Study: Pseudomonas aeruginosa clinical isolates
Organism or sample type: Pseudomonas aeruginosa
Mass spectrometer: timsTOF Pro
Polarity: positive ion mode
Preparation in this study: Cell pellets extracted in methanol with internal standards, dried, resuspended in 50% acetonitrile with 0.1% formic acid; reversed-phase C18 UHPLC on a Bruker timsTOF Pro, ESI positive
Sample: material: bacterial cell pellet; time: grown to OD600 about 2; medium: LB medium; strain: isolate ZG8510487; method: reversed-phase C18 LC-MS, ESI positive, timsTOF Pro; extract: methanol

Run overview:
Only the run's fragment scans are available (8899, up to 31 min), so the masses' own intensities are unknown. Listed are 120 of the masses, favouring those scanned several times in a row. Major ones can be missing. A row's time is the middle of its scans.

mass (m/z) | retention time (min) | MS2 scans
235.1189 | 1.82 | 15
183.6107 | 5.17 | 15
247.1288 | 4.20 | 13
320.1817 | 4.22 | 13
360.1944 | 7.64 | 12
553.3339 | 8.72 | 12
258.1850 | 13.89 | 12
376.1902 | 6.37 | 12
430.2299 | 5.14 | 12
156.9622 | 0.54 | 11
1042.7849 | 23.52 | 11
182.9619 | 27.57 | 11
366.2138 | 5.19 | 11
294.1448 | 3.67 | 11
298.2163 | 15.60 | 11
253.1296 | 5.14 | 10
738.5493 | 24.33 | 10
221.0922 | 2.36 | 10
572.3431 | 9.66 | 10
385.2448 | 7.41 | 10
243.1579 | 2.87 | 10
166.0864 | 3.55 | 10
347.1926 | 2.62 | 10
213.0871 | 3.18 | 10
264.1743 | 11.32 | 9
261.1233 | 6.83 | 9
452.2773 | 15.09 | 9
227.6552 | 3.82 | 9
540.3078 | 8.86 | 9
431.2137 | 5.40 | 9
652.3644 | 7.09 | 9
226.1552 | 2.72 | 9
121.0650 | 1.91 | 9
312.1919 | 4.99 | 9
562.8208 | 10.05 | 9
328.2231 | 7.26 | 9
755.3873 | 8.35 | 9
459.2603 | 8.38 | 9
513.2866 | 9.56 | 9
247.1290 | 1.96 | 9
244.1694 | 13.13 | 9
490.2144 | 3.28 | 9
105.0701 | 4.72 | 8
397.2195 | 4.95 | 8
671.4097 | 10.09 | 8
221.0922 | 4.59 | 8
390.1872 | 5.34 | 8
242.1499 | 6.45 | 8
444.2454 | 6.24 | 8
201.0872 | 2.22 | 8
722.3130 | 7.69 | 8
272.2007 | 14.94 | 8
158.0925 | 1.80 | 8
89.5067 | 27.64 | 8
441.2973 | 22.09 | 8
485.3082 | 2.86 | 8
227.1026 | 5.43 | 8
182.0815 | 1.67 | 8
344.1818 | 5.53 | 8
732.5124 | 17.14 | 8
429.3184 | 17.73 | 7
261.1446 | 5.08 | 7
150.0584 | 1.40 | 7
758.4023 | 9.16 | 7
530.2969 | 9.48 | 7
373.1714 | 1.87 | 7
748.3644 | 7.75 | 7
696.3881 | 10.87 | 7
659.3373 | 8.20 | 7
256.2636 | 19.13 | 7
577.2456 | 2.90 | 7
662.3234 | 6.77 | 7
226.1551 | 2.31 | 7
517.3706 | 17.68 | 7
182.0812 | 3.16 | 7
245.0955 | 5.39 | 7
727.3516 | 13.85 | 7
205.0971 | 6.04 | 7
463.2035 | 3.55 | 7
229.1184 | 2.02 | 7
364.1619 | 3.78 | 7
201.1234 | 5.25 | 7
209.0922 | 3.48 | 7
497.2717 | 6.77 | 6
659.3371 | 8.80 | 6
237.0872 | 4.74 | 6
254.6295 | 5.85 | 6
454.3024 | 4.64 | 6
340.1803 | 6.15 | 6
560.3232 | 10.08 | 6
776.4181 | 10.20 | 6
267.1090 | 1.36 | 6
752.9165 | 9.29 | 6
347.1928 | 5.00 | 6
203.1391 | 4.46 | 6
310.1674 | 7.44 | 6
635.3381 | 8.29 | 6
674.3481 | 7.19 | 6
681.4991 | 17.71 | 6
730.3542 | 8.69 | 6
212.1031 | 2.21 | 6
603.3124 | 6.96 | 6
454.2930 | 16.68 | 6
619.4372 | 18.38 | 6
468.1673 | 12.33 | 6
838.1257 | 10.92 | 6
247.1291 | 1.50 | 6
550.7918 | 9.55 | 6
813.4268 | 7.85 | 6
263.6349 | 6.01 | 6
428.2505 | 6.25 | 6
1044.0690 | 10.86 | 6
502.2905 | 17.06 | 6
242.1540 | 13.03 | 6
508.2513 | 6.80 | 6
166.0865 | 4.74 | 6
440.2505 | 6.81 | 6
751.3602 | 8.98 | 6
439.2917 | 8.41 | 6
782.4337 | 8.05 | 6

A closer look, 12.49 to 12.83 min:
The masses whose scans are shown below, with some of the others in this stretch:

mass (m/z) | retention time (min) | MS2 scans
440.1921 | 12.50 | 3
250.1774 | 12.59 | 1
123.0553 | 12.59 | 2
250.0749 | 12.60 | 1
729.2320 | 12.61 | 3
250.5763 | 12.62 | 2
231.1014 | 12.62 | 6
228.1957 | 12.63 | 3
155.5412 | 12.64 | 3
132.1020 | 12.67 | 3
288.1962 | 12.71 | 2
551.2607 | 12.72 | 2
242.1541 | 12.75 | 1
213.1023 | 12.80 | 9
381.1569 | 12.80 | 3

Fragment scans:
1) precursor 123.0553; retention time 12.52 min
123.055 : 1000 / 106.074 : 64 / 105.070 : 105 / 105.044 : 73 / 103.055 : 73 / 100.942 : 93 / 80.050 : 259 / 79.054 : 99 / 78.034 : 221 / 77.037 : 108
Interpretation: Ion formula C6H7N2O+; adduct and structure open. A better scan would help confirm this.

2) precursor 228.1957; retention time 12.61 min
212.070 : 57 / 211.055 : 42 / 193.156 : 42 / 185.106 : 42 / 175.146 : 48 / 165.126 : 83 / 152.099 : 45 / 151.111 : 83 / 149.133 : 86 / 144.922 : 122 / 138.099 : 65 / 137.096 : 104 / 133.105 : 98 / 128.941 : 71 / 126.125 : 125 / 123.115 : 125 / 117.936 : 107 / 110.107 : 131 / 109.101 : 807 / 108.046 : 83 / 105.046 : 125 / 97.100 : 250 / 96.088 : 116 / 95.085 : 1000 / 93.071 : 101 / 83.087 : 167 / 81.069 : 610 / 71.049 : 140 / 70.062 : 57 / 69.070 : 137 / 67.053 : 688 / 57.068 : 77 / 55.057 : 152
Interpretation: Ion formula C13H26NO2+; adduct and structure open. A better scan would help confirm this.

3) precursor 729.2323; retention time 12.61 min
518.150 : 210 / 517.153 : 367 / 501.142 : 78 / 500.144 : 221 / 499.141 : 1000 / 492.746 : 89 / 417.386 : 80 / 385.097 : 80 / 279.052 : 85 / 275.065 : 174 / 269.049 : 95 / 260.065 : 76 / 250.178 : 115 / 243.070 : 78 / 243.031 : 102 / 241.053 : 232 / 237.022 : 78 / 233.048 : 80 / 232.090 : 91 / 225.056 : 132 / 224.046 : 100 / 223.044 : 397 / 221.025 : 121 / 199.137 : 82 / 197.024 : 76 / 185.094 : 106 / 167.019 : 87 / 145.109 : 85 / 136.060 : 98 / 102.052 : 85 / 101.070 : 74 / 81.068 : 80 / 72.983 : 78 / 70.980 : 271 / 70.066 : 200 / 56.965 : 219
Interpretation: Small ions: 70.066 C4H8N+.

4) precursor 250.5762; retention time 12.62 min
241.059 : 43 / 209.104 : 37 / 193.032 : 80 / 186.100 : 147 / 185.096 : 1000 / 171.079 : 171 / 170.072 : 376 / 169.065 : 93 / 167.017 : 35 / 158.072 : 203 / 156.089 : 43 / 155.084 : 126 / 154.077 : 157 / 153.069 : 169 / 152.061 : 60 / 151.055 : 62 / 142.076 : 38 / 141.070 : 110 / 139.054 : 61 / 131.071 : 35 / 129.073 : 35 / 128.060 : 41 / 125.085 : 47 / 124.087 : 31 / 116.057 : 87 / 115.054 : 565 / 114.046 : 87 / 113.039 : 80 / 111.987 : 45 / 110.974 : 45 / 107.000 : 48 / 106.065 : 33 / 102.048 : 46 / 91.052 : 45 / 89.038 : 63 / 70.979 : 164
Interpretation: Unknown.

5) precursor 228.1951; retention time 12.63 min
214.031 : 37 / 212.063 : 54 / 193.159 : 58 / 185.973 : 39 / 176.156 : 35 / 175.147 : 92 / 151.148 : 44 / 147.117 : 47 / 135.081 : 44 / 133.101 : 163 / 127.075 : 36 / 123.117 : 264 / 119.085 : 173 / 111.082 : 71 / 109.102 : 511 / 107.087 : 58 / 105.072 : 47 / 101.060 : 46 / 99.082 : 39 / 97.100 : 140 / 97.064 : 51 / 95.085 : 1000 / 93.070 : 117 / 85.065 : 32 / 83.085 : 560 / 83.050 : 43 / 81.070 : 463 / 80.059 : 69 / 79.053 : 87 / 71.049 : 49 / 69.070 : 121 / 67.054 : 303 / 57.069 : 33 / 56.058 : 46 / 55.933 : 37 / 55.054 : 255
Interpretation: Ion formula C13H26NO2+; adduct and structure open.
Annotated peaks: 55.054 C4H7+; 67.054 C5H7+; 69.070 C5H9+; 71.049 C4H7O+; 81.070 C6H9+; 83.050 C5H7O+; 83.085 C6H11+; 93.070 C7H9+; 95.085 C7H11+; 97.064 C6H9O+; 101.060 C5H9O2+; 109.102 C8H13+; 119.085 C9H11+; 123.117 C9H15+; 133.101 C10H13+; 147.117 C11H15+; 151.148 C11H19+; 175.147 C13H19+; 193.159 C13H21O+

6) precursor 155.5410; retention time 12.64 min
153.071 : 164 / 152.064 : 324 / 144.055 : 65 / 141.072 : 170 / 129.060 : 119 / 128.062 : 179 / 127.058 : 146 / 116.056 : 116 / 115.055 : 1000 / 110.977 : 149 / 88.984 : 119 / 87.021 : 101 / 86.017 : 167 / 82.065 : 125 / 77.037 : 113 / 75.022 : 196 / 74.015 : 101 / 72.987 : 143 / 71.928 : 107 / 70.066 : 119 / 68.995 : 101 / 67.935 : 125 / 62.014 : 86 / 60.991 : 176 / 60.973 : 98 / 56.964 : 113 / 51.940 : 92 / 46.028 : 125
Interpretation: Unassigned.

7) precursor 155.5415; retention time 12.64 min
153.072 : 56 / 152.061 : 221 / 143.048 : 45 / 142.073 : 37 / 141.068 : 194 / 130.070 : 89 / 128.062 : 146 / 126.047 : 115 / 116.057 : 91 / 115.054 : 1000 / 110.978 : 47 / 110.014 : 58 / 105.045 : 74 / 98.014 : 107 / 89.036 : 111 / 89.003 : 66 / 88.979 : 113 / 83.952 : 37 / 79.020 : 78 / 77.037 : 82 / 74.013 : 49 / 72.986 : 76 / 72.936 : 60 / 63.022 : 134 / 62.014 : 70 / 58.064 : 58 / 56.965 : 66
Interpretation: No annotation.

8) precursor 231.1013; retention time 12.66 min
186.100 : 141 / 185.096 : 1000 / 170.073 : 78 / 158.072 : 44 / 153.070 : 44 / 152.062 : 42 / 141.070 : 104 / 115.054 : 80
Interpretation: Ion C14H15O3+, likely [M+H]+ of C14H14O3; structure open. Class: Naphthalenes.
Annotated peaks: 115.054 C9H7+; 141.070 C11H9+; 153.070 C12H9+; 185.096 C13H13O+

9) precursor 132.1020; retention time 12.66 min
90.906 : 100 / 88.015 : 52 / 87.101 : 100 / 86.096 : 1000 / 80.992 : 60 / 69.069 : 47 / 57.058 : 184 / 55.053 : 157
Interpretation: Ion C6H14NO2+, likely [M+H]+ of C6H13NO2; structure open. Class: Carboxylic acids and derivatives. A better scan would help confirm this.
Annotated peaks: 86.096 C5H12N+
Possible structures for C6H13NO2 [M+H]+ (probability): Leucine, CC(C)CC(N)C(=O)O (0.47); Isoleucine, CCC(C)C(N)C(=O)O (0.07); not listed (0.46)

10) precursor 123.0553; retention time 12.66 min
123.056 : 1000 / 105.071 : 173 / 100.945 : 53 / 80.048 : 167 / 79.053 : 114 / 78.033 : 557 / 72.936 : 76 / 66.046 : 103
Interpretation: Likely Nicotinamide, NC(=O)c1cccnc1 (C6H6N2O, [M+H]+). Class: Pyridines and derivatives. A better scan would help confirm this.
Annotated peaks: 78.033 C5H4N+; 123.056 precursor
Possible structures for C6H6N2O [M+H]+ (probability): Nicotinamide, NC(=O)c1cccnc1 (0.83); not listed (0.17)

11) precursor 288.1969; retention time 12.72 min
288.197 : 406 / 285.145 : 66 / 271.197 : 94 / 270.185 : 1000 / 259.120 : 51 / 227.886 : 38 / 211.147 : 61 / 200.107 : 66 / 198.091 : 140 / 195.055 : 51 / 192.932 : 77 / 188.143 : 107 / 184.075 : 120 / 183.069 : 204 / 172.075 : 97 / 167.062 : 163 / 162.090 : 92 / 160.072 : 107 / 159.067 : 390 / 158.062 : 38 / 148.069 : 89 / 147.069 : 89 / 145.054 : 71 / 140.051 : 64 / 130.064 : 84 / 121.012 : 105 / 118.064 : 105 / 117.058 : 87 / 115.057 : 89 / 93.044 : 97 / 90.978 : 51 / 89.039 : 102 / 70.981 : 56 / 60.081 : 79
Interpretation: Ion formula C18H26NO2+; adduct and structure open. A better scan would help confirm this.

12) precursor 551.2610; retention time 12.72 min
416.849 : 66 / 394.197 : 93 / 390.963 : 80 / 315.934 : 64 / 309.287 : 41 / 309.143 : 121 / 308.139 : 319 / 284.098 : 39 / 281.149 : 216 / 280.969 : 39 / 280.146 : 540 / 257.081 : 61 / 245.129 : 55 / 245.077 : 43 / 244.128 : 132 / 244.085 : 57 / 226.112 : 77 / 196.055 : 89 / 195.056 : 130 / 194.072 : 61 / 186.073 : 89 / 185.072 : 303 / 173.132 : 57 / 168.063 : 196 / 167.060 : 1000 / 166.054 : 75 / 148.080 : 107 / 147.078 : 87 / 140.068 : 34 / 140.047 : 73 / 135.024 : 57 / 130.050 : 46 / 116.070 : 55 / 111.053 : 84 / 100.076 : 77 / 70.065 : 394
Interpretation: Ion C28H35N6O6+, likely [M+H]+ of C28H34N6O6; structure open. Class: Carboxylic acids and derivatives.
Annotated peaks: 70.065 C4H8N+; 100.076 C5H10NO+; 116.070 C5H10NO2+; 130.050 C5H8NO3+; 167.060 C11H7N2+; 173.132 C13H17+; 185.072 C11H9N2O+; 194.072 C12H8N3+; 195.056 C12H7N2O+; 244.128 C8H16N6O3+•; 245.077 C9H13N2O6+; 280.146 C19H20O2+•; 308.139 C18H18N3O2+; 394.197 C19H28N3O6+

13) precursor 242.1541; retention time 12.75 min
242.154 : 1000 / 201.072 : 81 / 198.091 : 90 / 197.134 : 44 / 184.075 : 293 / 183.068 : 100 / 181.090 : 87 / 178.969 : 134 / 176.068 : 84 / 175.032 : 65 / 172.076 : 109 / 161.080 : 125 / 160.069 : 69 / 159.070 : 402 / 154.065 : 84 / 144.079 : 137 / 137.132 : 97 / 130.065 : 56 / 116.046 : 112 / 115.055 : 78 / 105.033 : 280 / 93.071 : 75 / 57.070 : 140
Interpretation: Small ions: 130.065 C9H8N+, 93.071 C7H9+, 57.070 C4H9+.

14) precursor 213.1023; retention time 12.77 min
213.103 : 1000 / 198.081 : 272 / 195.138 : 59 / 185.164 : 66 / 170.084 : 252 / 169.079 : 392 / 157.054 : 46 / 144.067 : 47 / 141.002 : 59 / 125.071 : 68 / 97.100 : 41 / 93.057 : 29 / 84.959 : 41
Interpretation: Ion formula C13H13N2O+; adduct and structure open. A better scan would help confirm this.

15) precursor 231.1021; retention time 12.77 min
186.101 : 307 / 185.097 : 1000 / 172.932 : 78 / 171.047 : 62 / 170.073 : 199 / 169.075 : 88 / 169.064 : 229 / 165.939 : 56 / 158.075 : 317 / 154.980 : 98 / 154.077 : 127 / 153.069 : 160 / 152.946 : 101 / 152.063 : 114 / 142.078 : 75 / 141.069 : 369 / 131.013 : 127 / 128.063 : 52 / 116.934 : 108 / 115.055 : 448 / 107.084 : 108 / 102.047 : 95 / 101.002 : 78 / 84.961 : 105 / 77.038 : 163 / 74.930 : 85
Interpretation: Ion C14H15O3+, likely [M+H]+ of C14H14O3; structure open. Class: Naphthalenes. A better scan would help confirm this.
Annotated peaks: 77.038 C6H5+; 115.055 C9H7+; 152.063 C12H8+•; 153.069 C12H9+; 170.073 C12H10O+•; 185.097 C13H13O+

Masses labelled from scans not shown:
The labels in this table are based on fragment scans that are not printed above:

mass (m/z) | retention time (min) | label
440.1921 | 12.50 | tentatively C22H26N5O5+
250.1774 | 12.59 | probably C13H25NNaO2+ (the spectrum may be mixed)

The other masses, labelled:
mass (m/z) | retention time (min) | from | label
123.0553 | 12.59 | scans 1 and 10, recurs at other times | likely Nicotinamide, C6H6N2O [M+H]+ (perhaps background, or a peak's tail)
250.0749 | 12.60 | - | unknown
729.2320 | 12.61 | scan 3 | unknown
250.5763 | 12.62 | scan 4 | unknown
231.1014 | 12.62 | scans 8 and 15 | probably C14H14O3 [M+H]+
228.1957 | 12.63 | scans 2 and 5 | probably C13H26NO2+
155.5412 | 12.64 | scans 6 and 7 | unknown
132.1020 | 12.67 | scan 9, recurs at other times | probably C6H13NO2 [M+H]+ (perhaps background, or a peak's tail)
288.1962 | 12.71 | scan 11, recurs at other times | probably C18H26NO2+ (perhaps background, or a peak's tail)
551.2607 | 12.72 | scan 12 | probably C28H34N6O6 [M+H]+
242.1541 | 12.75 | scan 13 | unknown
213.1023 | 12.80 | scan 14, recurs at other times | probably C13H13N2O+ (perhaps background, or a peak's tail)
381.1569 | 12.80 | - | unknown